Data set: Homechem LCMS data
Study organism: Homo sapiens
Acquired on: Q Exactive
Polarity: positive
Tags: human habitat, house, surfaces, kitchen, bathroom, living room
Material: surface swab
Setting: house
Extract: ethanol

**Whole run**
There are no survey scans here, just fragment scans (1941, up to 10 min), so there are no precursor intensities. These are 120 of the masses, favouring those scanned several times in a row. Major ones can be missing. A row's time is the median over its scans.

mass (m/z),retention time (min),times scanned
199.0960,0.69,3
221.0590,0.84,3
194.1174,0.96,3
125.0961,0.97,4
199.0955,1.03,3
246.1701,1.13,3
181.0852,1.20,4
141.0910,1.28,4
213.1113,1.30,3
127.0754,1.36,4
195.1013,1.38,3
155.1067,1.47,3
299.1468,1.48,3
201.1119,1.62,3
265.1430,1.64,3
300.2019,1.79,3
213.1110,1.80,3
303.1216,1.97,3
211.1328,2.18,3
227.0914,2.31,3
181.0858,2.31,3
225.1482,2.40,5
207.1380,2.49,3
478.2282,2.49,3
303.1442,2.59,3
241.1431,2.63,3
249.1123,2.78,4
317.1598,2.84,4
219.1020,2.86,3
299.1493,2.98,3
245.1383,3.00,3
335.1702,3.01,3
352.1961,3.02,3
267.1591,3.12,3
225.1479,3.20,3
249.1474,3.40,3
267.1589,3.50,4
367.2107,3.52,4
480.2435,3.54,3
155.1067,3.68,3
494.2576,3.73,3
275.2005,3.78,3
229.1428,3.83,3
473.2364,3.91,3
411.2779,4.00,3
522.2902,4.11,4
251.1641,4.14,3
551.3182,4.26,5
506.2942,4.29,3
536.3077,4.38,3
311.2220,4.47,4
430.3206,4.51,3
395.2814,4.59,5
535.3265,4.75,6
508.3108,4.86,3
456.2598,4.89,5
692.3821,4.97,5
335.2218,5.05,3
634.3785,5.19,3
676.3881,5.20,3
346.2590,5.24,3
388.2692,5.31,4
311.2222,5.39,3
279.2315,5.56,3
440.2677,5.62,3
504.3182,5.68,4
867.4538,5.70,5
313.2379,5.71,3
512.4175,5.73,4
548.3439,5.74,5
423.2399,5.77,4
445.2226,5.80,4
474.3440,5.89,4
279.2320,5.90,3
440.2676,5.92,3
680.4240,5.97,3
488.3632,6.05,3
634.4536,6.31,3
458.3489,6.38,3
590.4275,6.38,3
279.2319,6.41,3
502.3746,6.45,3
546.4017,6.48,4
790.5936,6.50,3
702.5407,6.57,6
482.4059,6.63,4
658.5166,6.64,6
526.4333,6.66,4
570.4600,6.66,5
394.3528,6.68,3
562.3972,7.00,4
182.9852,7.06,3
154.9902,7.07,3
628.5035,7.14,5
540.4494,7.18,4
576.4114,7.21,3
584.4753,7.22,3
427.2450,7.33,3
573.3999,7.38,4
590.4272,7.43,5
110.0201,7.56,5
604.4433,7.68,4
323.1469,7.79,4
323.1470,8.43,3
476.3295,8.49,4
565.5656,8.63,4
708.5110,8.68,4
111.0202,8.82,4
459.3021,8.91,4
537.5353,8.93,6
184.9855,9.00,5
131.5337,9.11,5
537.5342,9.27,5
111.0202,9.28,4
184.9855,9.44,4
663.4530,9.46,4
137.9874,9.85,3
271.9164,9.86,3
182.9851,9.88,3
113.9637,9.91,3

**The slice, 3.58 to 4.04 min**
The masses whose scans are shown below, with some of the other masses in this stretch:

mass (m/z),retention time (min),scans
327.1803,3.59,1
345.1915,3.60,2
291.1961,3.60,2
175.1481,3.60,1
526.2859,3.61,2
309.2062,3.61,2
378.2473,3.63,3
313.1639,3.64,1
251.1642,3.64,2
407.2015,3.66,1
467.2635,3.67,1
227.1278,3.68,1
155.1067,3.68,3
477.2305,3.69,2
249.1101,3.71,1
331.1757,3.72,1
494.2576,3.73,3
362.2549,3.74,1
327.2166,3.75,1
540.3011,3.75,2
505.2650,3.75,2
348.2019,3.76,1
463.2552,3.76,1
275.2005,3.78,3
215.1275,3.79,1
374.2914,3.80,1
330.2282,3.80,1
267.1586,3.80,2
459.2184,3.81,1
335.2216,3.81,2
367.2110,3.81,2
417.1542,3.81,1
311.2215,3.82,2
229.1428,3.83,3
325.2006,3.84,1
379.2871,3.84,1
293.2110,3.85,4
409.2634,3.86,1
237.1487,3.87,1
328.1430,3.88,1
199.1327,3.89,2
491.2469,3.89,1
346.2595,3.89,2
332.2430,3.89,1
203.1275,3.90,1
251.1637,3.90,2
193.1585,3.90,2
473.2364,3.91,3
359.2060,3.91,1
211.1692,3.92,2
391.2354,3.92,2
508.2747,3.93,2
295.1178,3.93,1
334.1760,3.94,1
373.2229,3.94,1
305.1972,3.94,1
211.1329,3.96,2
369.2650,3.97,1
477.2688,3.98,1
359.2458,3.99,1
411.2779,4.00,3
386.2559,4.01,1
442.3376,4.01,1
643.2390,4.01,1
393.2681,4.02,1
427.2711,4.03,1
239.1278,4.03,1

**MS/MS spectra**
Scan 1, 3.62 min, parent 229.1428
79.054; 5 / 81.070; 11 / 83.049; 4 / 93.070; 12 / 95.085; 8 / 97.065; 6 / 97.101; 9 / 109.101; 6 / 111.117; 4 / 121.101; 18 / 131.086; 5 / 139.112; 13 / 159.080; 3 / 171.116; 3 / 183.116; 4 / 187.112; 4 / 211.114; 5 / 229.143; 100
The ion is C12H21O4+.
Peaks:
- 229.143 C12H21O4+ precursor
- 159.080 C11H11O+
- 139.112 C9H15O+ loss of C3H6O3
- 131.086 C10H11+
- 111.117 C8H15+
- 109.101 C8H13+
- 97.101 C7H13+
- 97.065 C6H9O+
- 95.085 C7H11+
- 93.070 C7H9+
- 83.049 C5H7O+
- 81.070 C6H9+
- 79.054 C6H7+

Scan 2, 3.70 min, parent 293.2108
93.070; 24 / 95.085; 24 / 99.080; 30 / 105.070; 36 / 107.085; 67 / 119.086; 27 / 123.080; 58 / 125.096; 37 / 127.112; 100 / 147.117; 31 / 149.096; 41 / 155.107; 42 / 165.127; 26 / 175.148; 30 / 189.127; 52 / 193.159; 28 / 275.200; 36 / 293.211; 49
The ion is C18H29O3+.
Peaks:
- 293.211 C18H29O3+ precursor
- 275.200 C18H27O2+ loss of H2O
- 193.159 C13H21O+
- 189.127 C13H17O+
- 175.148 C13H19+
- 165.127 C11H17O+
- 155.107 C9H15O2+
- 149.096 C10H13O+
- 147.117 C11H15+
- 127.112 C8H15O+
- 119.086 C9H11+
- 107.085 C8H11+
- 105.070 C8H9+
- 99.080 C6H11O+
- 95.085 C7H11+
- 93.070 C7H9+

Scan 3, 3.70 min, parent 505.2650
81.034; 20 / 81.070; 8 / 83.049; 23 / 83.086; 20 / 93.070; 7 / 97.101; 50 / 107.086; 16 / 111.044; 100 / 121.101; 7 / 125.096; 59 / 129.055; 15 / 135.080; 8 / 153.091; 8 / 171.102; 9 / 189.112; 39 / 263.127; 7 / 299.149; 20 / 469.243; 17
The ion is C24H41O11+.
Peaks:
- 469.243 C24H37O9+ loss of 2 H2O
- 299.149 C15H23O6+
- 263.127 C15H19O4+
- 189.112 C9H17O4+
- 171.102 C9H15O3+
- 153.091 C9H13O2+
- 129.055 C6H9O3+
- 111.044 C6H7O2+
- 107.086 C8H11+
- 97.101 C7H13+
- 93.070 C7H9+
- 83.086 C6H11+
- 83.049 C5H7O+
- 81.070 C6H9+
- 81.034 C5H5O+

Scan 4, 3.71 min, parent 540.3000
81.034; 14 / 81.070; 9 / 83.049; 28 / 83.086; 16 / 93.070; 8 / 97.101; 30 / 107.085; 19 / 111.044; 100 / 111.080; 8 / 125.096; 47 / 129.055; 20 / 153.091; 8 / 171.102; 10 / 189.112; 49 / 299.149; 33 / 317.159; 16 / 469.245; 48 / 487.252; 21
Ion C24H46NO12+, likely [M+NH4]+ of C24H42O12; structure open.
Peaks:
- 487.252 C24H39O10+ loss of 2 H2O + NH3
- 317.159 C15H25O7+
- 189.112 C9H17O4+
- 171.102 C9H15O3+
- 153.091 C9H13O2+
- 129.055 C6H9O3+
- 111.080 C7H11O+
- 111.044 C6H7O2+
- 107.085 C8H11+
- 97.101 C7H13+
- 93.070 C7H9+
- 83.086 C6H11+
- 83.049 C5H7O+
- 81.070 C6H9+
- 81.034 C5H5O+
Candidates for C24H42O12 [M+NH4]+, with the chance of each:
- O=C(O)CCCCCCCC(=O)OCC(O)C(O)C(O)C(O)COC(=O)CCCCCCCC(=O)O (in silico), p=0.15
- not listed, p=0.85

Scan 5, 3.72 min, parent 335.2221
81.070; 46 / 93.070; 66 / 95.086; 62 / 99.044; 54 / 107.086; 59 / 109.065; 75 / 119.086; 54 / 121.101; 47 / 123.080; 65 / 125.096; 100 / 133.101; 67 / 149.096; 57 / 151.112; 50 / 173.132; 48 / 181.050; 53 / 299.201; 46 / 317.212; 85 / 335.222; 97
The ion is C20H31O4+.
Peaks:
- 335.222 C20H31O4+ precursor
- 317.212 C20H29O3+ loss of H2O
- 299.201 C20H27O2+ loss of 2 H2O
- 181.050 C9H9O4+
- 173.132 C13H17+
- 151.112 C10H15O+
- 149.096 C10H13O+
- 133.101 C10H13+
- 119.086 C9H11+
- 109.065 C7H9O+
- 107.086 C8H11+
- 99.044 C5H7O2+
- 95.086 C7H11+
- 93.070 C7H9+
- 81.070 C6H9+

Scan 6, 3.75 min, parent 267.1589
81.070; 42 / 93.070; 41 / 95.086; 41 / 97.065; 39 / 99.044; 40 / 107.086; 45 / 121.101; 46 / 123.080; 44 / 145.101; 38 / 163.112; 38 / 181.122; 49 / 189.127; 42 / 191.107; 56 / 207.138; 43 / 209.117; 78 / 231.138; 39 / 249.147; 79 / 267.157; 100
Precursor loses H2O to 249.147, 2 H2O to 231.138, C2H4O2 to 207.138. Low-mass fragments fit 163.112 C11H15O+, 145.101 C11H13+, 107.086 C8H11+, 99.044 C5H7O2+, 97.065 C6H9O+, 95.086 C7H11+, 93.070 C7H9+, 81.070 C6H9+.

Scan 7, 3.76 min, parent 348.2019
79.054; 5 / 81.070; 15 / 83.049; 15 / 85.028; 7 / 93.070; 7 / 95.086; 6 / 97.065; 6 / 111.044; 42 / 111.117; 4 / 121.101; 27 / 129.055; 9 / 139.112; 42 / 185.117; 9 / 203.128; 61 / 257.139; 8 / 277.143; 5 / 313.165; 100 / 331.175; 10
Ion C16H30NO7+, likely [M+NH4]+ of C16H26O7; structure open.
Peaks:
- 331.175 C16H27O7+ loss of NH3
- 313.165 C16H25O6+ loss of H2O + NH3
- 277.143 C16H21O4+
- 257.139 C13H21O5+ loss of C3H9NO2
- 203.128 C10H19O4+
- 185.117 C10H17O3+
- 139.112 C9H15O+
- 129.055 C6H9O3+
- 111.117 C8H15+
- 111.044 C6H7O2+
- 97.065 C6H9O+
- 95.086 C7H11+
- 93.070 C7H9+
- 85.028 C4H5O2+
- 83.049 C5H7O+
- 81.070 C6H9+
- 79.054 C6H7+
Candidates for C16H26O7 [M+NH4]+, with the chance of each:
- 10-(5-carboxypentanoyloxy)-10-oxodecanoic acid, O=C(O)CCCCCCCCC(=O)OC(=O)CCCCC(=O)O, p=0.22
- O=C(O)CCCCCCCCC(=O)OC1COC2C(O)COC12 (in silico), p=0.12
- not listed, p=0.66

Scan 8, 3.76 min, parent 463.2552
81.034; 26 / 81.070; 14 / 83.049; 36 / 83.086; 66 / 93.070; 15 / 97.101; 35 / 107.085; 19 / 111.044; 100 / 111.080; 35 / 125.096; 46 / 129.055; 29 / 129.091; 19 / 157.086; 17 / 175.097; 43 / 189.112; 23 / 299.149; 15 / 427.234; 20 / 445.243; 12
Tentative composition C22H39O10+.
Peaks:
- 445.243 C22H37O9+ loss of H2O
- 427.234 C22H35O8+ loss of 2 H2O
- 299.149 C15H23O6+
- 189.112 C9H17O4+
- 175.097 C8H15O4+
- 157.086 C8H13O3+
- 129.091 C7H13O2+
- 129.055 C6H9O3+
- 111.080 C7H11O+
- 111.044 C6H7O2+
- 107.085 C8H11+
- 97.101 C7H13+
- 93.070 C7H9+
- 83.086 C6H11+
- 83.049 C5H7O+
- 81.070 C6H9+
- 81.034 C5H5O+

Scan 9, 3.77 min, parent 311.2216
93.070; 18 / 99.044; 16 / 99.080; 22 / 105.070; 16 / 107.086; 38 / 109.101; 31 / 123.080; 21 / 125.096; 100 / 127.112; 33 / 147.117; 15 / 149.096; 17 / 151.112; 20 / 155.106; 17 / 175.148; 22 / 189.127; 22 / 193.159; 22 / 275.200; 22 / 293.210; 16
The ion is C18H31O4+.
Peaks:
- 293.210 C18H29O3+ loss of H2O
- 275.200 C18H27O2+ loss of 2 H2O
- 193.159 C13H21O+
- 175.148 C13H19+
- 155.106 C9H15O2+
- 151.112 C10H15O+
- 149.096 C10H13O+
- 147.117 C11H15+
- 127.112 C8H15O+
- 109.101 C8H13+
- 107.086 C8H11+
- 105.070 C8H9+
- 99.080 C6H11O+
- 99.044 C5H7O2+
- 93.070 C7H9+

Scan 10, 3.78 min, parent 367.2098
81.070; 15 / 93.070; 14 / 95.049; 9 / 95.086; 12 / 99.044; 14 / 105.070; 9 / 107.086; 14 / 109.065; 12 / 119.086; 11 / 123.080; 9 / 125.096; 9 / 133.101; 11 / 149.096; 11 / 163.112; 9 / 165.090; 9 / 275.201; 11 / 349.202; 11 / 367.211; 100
Tentative composition C18H32NaO6+. A better scan would help confirm this.
Peaks:
- 367.211 C18H32NaO6+ precursor
- 275.201 C18H27O2+
- 163.112 C11H15O+
- 149.096 C10H13O+
- 133.101 C10H13+
- 119.086 C9H11+
- 109.065 C7H9O+
- 107.086 C8H11+
- 105.070 C8H9+
- 99.044 C5H7O2+
- 95.086 C7H11+
- 95.049 C6H7O+
- 93.070 C7H9+
- 81.070 C6H9+

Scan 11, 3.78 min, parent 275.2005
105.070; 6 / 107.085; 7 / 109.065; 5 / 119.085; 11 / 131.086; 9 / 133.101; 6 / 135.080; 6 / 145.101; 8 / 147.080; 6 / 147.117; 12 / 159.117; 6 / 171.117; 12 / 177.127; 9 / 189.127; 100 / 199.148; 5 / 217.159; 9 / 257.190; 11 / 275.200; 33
The ion is C18H27O2+.
Peaks:
- 275.200 C18H27O2+ precursor
- 257.190 C18H25O+ loss of H2O
- 217.159 C15H21O+ loss of C3H6O
- 199.148 C15H19+ loss of C3H8O2
- 189.127 C13H17O+ loss of C5H10O
- 177.127 C12H17O+ loss of C6H10O
- 171.117 C13H15+
- 159.117 C12H15+
- 147.117 C11H15+
- 147.080 C10H11O+
- 145.101 C11H13+
- 133.101 C10H13+
- 131.086 C10H11+
- 119.085 C9H11+
- 109.065 C7H9O+
- 107.085 C8H11+
- 105.070 C8H9+

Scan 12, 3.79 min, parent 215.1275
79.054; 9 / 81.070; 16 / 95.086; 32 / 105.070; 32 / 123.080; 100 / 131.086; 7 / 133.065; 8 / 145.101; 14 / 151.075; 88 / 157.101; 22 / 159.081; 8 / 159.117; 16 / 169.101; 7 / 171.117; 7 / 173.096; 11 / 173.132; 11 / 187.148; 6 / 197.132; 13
Ion C11H19O4+, likely [M+H]+ of C11H18O4; structure open.
Peaks:
- 151.075 C9H11O2+
- 133.065 C9H9O+
- 131.086 C10H11+
- 105.070 C8H9+
- 95.086 C7H11+
- 81.070 C6H9+
- 79.054 C6H7+

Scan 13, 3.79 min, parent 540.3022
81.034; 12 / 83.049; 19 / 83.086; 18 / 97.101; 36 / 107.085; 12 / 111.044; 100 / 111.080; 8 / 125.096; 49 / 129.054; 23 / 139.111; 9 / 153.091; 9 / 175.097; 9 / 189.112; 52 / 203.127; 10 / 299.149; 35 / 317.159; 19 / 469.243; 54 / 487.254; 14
Ion C24H46NO12+, likely [M+NH4]+ of C24H42O12; structure open.
Peaks:
- 487.254 C24H39O10+ loss of 2 H2O + NH3
- 469.243 C24H37O9+
- 317.159 C15H25O7+
- 203.127 C10H19O4+
- 189.112 C9H17O4+
- 175.097 C8H15O4+
- 153.091 C9H13O2+
- 139.111 C9H15O+
- 129.054 C6H9O3+
- 111.080 C7H11O+
- 111.044 C6H7O2+
- 107.085 C8H11+
- 97.101 C7H13+
- 83.086 C6H11+
- 83.049 C5H7O+
- 81.034 C5H5O+
Candidates for C24H42O12 [M+NH4]+, with the chance of each:
- O=C(O)CCCCCCCC(=O)OCC(O)C(O)C(O)C(O)COC(=O)CCCCCCCC(=O)O (in silico), p=0.15
- not listed, p=0.85

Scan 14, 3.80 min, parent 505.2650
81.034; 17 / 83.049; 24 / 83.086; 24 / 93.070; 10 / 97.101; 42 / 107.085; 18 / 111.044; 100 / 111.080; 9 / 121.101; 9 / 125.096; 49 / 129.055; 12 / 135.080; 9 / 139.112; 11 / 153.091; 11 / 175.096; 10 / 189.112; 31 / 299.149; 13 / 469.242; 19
Appears at about the same time as scan 4, and the two masses fit one molecule, C24H42O12, as [M+NH4]+ there and [M+H-H2O]+ here. That would make the ion C24H41O11+.
Peaks:
- 469.242 C24H37O9+ loss of 2 H2O
- 299.149 C15H23O6+
- 189.112 C9H17O4+
- 175.096 C8H15O4+
- 153.091 C9H13O2+
- 139.112 C9H15O+
- 129.055 C6H9O3+
- 111.080 C7H11O+
- 111.044 C6H7O2+
- 107.085 C8H11+
- 97.101 C7H13+
- 93.070 C7H9+
- 83.086 C6H11+
- 83.049 C5H7O+
- 81.034 C5H5O+

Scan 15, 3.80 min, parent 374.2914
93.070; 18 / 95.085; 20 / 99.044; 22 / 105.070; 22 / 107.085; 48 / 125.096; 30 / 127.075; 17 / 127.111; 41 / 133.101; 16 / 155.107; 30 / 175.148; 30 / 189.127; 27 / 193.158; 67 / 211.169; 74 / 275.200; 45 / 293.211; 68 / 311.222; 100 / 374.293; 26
Tentative formulas, best first: C20H40NO5+ 0.44. Low-mass fragments fit 155.107 C9H15O2+, 133.101 C10H13+, 127.111 C8H15O+, 127.075 C7H11O2+, 107.085 C8H11+, 105.070 C8H9+, 99.044 C5H7O2+, 95.085 C7H11+, 93.070 C7H9+.

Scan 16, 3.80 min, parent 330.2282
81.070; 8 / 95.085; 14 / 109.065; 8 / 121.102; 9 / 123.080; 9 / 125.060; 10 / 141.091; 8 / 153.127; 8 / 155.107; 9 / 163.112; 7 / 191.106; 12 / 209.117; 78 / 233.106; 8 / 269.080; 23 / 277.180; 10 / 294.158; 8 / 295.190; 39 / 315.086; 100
Ion C17H32NO5+, likely [M+NH4]+ of C17H28O5; structure open. Some main peaks are unassigned, so the spectrum may be mixed.

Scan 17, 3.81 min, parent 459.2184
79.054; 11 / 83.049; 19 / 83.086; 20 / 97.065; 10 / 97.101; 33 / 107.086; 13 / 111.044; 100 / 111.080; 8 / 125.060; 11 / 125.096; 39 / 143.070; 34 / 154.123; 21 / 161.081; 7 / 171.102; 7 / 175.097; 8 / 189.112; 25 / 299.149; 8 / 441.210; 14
Level 4: C17H35N2O12+.
Peaks:
- 299.149 C15H23O6+
- 189.112 C9H17O4+
- 175.097 C8H15O4+
- 171.102 C9H15O3+
- 161.081 C7H13O4+
- 154.123 C9H16NO+
- 143.070 C7H11O3+
- 125.060 C7H9O2+
- 111.080 C7H11O+
- 111.044 C6H7O2+
- 107.086 C8H11+
- 97.101 C7H13+
- 97.065 C6H9O+
- 83.086 C6H11+
- 83.049 C5H7O+
- 79.054 C6H7+

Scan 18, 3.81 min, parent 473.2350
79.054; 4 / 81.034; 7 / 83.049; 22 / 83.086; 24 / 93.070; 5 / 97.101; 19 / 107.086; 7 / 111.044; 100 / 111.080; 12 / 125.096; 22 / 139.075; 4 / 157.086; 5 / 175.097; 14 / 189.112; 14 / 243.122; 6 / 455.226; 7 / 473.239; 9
Tentative formulas, best first: C21H38NaO10+ 0.36. Low-mass fragments fit 157.086 C8H13O3+, 111.080 C7H11O+, 111.044 C6H7O2+, 107.086 C8H11+, 97.101 C7H13+, 93.070 C7H9+, 83.086 C6H11+, 83.049 C5H7O+, 81.034 C5H5O+.

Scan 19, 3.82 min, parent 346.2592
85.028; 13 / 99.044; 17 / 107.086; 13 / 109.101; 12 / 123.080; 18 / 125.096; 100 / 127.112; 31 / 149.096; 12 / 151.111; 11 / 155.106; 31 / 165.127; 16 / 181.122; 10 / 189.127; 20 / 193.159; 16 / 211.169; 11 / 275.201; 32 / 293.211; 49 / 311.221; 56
Ion C18H36NO5+, likely [M+NH4]+ of C18H32O5; structure open.
Peaks:
- 311.221 C18H31O4+ loss of H2O + NH3
- 293.211 C18H29O3+ loss of 2 H2O + NH3
- 275.201 C18H27O2+
- 211.169 C13H23O2+
- 189.127 C13H17O+
- 181.122 C11H17O2+
- 165.127 C11H17O+
- 155.106 C9H15O2+
- 151.111 C10H15O+
- 149.096 C10H13O+
- 127.112 C8H15O+
- 109.101 C8H13+
- 107.086 C8H11+
- 99.044 C5H7O2+
- 85.028 C4H5O2+

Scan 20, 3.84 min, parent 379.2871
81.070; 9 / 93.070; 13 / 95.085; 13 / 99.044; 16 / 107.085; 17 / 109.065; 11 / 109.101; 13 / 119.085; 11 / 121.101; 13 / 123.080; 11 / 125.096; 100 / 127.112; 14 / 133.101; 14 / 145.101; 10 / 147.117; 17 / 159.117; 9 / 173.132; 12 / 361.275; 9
Tentative formulas, best first: C20H43O4S+ 0.86. The first would be C20H42O4S as [M+H]+. Assuming C20H43O4S+: fragments: 173.132 C13H17+, 159.117 C12H15+, 147.117 C11H15+, 145.101 C11H13+, 133.101 C10H13+, 127.112 C8H15O+, 119.085 C9H11+, 109.101 C8H13+, 109.065 C7H9O+, 107.085 C8H11+, 99.044 C5H7O2+, 95.085 C7H11+, 93.070 C7H9+, 81.070 C6H9+.

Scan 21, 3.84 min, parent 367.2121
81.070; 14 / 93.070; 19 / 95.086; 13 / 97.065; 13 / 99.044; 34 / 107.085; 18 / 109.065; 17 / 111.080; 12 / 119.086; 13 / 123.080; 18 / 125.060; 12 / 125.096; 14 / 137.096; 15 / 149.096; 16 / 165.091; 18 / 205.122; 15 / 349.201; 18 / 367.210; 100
Tentative composition C20H31O6+.
Peaks:
- 367.210 C20H31O6+ precursor
- 349.201 C20H29O5+ loss of H2O
- 205.122 C13H17O2+
- 165.091 C10H13O2+
- 149.096 C10H13O+
- 137.096 C9H13O+
- 125.060 C7H9O2+
- 119.086 C9H11+
- 111.080 C7H11O+
- 109.065 C7H9O+
- 107.085 C8H11+
- 99.044 C5H7O2+
- 97.065 C6H9O+
- 95.086 C7H11+
- 93.070 C7H9+
- 81.070 C6H9+

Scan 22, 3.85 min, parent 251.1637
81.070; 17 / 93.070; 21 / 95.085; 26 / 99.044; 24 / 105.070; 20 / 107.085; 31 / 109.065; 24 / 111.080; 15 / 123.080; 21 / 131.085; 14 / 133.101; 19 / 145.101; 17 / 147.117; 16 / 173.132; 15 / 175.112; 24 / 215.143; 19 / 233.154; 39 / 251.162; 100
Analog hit: 2-Methyl-6-methylidene-9-propan-2-yl-11-oxatricyclo[6.2.1.01,5]undecan-8-ol | C=C1CC2(O)OC3(CC2C(C)C)C(C)CCC13 | [M+H-H2O]+ | delta +31.9898 | +O2. Ion formula C15H23O3+. Treat the relationship as a lead only.
Peaks:
- 251.162 C15H23O3+ precursor
- 233.154 C15H21O2+ loss of H2O
- 173.132 C13H17+ loss of C2H6O3
- 147.117 C11H15+
- 145.101 C11H13+
- 133.101 C10H13+
- 131.085 C10H11+
- 111.080 C7H11O+
- 109.065 C7H9O+
- 107.085 C8H11+
- 105.070 C8H9+
- 99.044 C5H7O2+
- 95.085 C7H11+
- 93.070 C7H9+
- 81.070 C6H9+

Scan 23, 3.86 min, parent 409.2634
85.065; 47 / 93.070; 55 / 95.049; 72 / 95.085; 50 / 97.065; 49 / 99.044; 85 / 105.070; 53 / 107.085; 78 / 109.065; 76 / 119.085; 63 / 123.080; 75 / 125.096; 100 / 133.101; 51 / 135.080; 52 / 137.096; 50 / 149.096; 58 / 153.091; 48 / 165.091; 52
Low-mass fragments fit 153.091 C9H13O2+, 149.096 C10H13O+, 137.096 C9H13O+, 133.101 C10H13+, 119.085 C9H11+, 109.065 C7H9O+, 107.085 C8H11+, 105.070 C8H9+, 99.044 C5H7O2+, 97.065 C6H9O+, 95.085 C7H11+, 95.049 C6H7O+, 93.070 C7H9+, 85.065 C5H9O+.

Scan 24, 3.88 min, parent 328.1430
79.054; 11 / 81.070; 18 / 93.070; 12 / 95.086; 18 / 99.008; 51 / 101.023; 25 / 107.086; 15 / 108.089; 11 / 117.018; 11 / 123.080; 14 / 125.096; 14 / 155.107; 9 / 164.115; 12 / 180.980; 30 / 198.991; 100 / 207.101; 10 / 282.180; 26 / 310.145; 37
Low-mass fragments fit 155.107 C9H15O2+, 117.018 C4H5O4+, 107.086 C8H11+, 101.023 C4H5O3+, 99.008 C4H3O3+, 95.086 C7H11+, 93.070 C7H9+, 81.070 C6H9+, 79.054 C6H7+.

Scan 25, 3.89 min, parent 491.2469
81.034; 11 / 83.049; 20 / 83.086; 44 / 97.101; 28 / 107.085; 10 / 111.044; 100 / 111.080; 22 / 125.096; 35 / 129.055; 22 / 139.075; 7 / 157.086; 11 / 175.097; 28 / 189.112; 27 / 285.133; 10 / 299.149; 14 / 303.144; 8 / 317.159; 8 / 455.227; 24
Ion C23H39O11+, likely [M+H]+ of C23H38O11; structure open.
Peaks:
- 455.227 C23H35O9+ loss of 2 H2O
- 317.159 C15H25O7+
- 303.144 C14H23O7+
- 299.149 C15H23O6+
- 285.133 C14H21O6+
- 189.112 C9H17O4+
- 175.097 C8H15O4+
- 157.086 C8H13O3+
- 139.075 C8H11O2+
- 129.055 C6H9O3+
- 111.080 C7H11O+
- 111.044 C6H7O2+
- 107.085 C8H11+
- 97.101 C7H13+
- 83.086 C6H11+
- 83.049 C5H7O+
- 81.034 C5H5O+

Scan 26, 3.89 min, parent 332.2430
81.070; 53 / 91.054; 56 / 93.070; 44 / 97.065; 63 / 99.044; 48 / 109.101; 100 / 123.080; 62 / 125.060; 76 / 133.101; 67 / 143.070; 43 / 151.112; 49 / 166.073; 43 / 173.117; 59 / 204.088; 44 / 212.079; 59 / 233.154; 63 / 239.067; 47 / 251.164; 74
Tentative composition C17H34NO5+. A better scan would help confirm this.
Peaks:
- 251.164 C15H23O3+
- 233.154 C15H21O2+
- 173.117 C9H17O3+
- 151.112 C10H15O+
- 143.070 C7H11O3+
- 133.101 C10H13+
- 125.060 C7H9O2+
- 109.101 C8H13+
- 99.044 C5H7O2+
- 97.065 C6H9O+
- 93.070 C7H9+
- 91.054 C7H7+
- 81.070 C6H9+

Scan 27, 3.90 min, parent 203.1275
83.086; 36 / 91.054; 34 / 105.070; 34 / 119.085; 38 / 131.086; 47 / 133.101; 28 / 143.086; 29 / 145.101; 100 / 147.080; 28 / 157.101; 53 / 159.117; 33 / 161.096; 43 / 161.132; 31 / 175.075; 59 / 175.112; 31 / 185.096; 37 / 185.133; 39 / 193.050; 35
Tentative composition C10H19O4+. A better scan would help confirm this.

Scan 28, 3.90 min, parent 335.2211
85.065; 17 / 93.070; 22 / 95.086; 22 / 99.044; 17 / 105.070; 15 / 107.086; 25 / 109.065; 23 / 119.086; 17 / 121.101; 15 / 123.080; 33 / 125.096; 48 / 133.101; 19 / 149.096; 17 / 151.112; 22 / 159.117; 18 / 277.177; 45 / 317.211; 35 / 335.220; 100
Tentative composition C20H31O4+. A better scan would help confirm this.
Peaks:
- 335.220 C20H31O4+ precursor
- 317.211 C20H29O3+ loss of H2O
- 159.117 C12H15+
- 151.112 C10H15O+
- 149.096 C10H13O+
- 133.101 C10H13+
- 119.086 C9H11+
- 109.065 C7H9O+
- 107.086 C8H11+
- 105.070 C8H9+
- 99.044 C5H7O2+
- 95.086 C7H11+
- 93.070 C7H9+
- 85.065 C5H9O+

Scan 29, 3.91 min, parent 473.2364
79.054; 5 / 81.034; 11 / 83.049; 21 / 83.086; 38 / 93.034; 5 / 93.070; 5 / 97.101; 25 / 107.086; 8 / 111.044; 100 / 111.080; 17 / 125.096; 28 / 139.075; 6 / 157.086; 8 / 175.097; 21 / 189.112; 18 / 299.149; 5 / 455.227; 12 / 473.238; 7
Elutes with scan 25, and the two masses fit one molecule, C23H38O11, as [M+H]+ there and [M+H-H2O]+ here. The ion is then C23H37O10+.
Peaks:
- 473.238 C23H37O10+ precursor
- 455.227 C23H35O9+ loss of H2O
- 299.149 C15H23O6+
- 189.112 C9H17O4+
- 175.097 C8H15O4+
- 157.086 C8H13O3+
- 139.075 C8H11O2+
- 111.080 C7H11O+
- 111.044 C6H7O2+
- 107.086 C8H11+
- 97.101 C7H13+
- 93.070 C7H9+
- 93.034 C6H5O+
- 83.086 C6H11+
- 83.049 C5H7O+
- 81.034 C5H5O+
- 79.054 C6H7+
Candidates for C23H36O10 [M+H]+, with the chance of each:
- O=C(O)CCCCCCCC(=O)OC1COC2C(OC(=O)CCCCCCC(=O)O)COC12 (in silico), p=0.13
- not listed, p=0.87

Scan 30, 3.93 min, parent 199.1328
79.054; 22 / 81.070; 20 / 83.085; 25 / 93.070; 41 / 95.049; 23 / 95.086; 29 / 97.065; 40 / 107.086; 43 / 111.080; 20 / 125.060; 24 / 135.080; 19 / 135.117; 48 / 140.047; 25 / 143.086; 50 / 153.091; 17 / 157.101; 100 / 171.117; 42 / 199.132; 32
Ion C11H19O3+, likely [M+H]+ of C11H18O3; structure open.
Peaks:
- 199.132 C11H19O3+ precursor
- 153.091 C9H13O2+ loss of C2H6O
- 135.117 C10H15+ loss of CH2O2 + H2O
- 125.060 C7H9O2+ loss of C4H10O
- 111.080 C7H11O+ loss of C4H8O2
- 107.086 C8H11+ loss of C3H8O3
- 97.065 C6H9O+
- 95.086 C7H11+
- 95.049 C6H7O+
- 93.070 C7H9+
- 83.085 C6H11+
- 81.070 C6H9+
- 79.054 C6H7+

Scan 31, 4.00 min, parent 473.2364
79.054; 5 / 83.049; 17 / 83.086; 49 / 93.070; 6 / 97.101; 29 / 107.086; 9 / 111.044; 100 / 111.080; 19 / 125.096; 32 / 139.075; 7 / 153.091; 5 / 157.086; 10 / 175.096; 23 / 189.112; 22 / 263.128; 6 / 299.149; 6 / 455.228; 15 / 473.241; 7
Elutes with scan 25, and together they fit one molecule, C23H38O11, as [M+H]+ there and [M+H-H2O]+ here. The ion is then C23H37O10+.
Peaks:
- 473.241 C23H37O10+ precursor
- 455.228 C23H35O9+ loss of H2O
- 299.149 C15H23O6+
- 263.128 C15H19O4+
- 189.112 C9H17O4+
- 175.096 C8H15O4+
- 157.086 C8H13O3+
- 153.091 C9H13O2+
- 139.075 C8H11O2+
- 111.080 C7H11O+
- 111.044 C6H7O2+
- 107.086 C8H11+
- 97.101 C7H13+
- 93.070 C7H9+
- 83.086 C6H11+
- 83.049 C5H7O+
- 79.054 C6H7+
Candidates for C23H36O10 [M+H]+, with the chance of each:
- O=C(O)CCCCCCCC(=O)OC1COC2C(OC(=O)CCCCCCC(=O)O)COC12 (in silico), p=0.13
- not listed, p=0.87

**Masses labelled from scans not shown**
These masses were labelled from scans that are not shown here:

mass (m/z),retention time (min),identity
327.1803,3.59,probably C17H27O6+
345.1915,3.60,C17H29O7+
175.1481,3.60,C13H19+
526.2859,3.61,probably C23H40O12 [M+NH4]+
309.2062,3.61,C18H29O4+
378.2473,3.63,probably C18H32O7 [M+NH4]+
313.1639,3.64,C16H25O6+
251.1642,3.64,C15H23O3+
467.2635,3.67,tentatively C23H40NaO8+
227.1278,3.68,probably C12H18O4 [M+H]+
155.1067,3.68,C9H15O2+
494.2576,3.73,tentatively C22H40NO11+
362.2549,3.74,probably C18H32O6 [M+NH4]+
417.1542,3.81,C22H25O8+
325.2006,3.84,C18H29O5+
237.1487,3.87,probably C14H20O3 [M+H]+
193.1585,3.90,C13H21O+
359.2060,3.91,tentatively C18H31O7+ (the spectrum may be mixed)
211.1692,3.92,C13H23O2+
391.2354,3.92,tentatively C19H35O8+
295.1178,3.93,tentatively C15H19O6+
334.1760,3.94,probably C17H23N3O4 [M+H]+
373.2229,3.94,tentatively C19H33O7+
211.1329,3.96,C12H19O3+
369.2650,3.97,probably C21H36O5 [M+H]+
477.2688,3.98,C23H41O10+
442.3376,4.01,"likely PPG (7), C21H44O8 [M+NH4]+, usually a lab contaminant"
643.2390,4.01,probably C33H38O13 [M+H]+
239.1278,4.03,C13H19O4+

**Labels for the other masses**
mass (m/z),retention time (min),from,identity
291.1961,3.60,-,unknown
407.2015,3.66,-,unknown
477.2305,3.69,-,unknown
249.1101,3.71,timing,probably [M+Na]+ of the molecule that gives 227.1278 (C12H18O4)
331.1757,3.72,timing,probably [M+H]+ of the molecule that gives 348.2019 (C16H26O7)
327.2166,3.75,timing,probably [M+H-H2O]+ of the molecule that gives 362.2549 (C18H32O6)
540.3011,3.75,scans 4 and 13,probably C24H42O12 [M+NH4]+
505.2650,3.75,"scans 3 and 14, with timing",probably [M+H-H2O]+ of the molecule that gives 540.3011 (C24H42O12)
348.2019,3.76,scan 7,probably C16H26O7 [M+NH4]+
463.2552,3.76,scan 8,tentatively C22H39O10+
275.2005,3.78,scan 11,C18H27O2+
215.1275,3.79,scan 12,probably C11H18O4 [M+H]+
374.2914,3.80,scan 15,unknown
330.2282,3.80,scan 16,probably C17H28O5 [M+NH4]+ (the spectrum may be mixed)
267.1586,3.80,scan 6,unknown
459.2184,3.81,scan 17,C17H35N2O12+
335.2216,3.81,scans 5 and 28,C20H31O4+
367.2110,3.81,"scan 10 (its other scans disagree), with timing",probably [M+Na]+ of the molecule that gives 362.2549 (C18H32O6)
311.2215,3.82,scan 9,C18H31O4+
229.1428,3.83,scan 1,C12H21O4+
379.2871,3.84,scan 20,unknown
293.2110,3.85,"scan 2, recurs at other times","C18H29O3+ (perhaps background, or a peak's tail)"
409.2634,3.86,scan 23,unknown
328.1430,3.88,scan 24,unknown
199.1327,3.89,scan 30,probably C11H18O3 [M+H]+
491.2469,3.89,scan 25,probably C23H38O11 [M+H]+
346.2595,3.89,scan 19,probably C18H32O5 [M+NH4]+
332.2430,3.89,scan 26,tentatively C17H34NO5+
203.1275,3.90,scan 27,tentatively C10H19O4+
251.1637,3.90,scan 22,C15H23O3+
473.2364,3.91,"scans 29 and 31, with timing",probably [M+H-H2O]+ of the molecule that gives 491.2469 (C23H38O11)
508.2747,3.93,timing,probably [M+NH4]+ of the molecule that gives 491.2469 (C23H38O11)
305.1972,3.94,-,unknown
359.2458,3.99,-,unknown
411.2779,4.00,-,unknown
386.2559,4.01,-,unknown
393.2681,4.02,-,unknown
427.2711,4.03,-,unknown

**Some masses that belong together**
- At 3.68 min, 2 masses probably come from one molecule, C12H18O4: 227.1278 [M+H]+ and 249.1101 [M+Na]+.
- At 3.74 min, 3 masses probably come from one molecule, C18H32O6: 362.2549 [M+NH4]+, 367.2110 [M+Na]+ and 327.2166 [M+H-H2O]+.
- At 3.75 min, 2 masses probably come from one molecule, C24H42O12: 540.3011 [M+NH4]+ and 505.2650 [M+H-H2O]+.
- At 3.76 min, 2 masses probably come from one molecule, C16H26O7: 348.2019 [M+NH4]+ and 331.1757 [M+H]+.
- At 3.89 min, 3 masses probably come from one molecule, C23H38O11: 491.2469 [M+H]+, 508.2747 [M+NH4]+ and 473.2364 [M+H-H2O]+.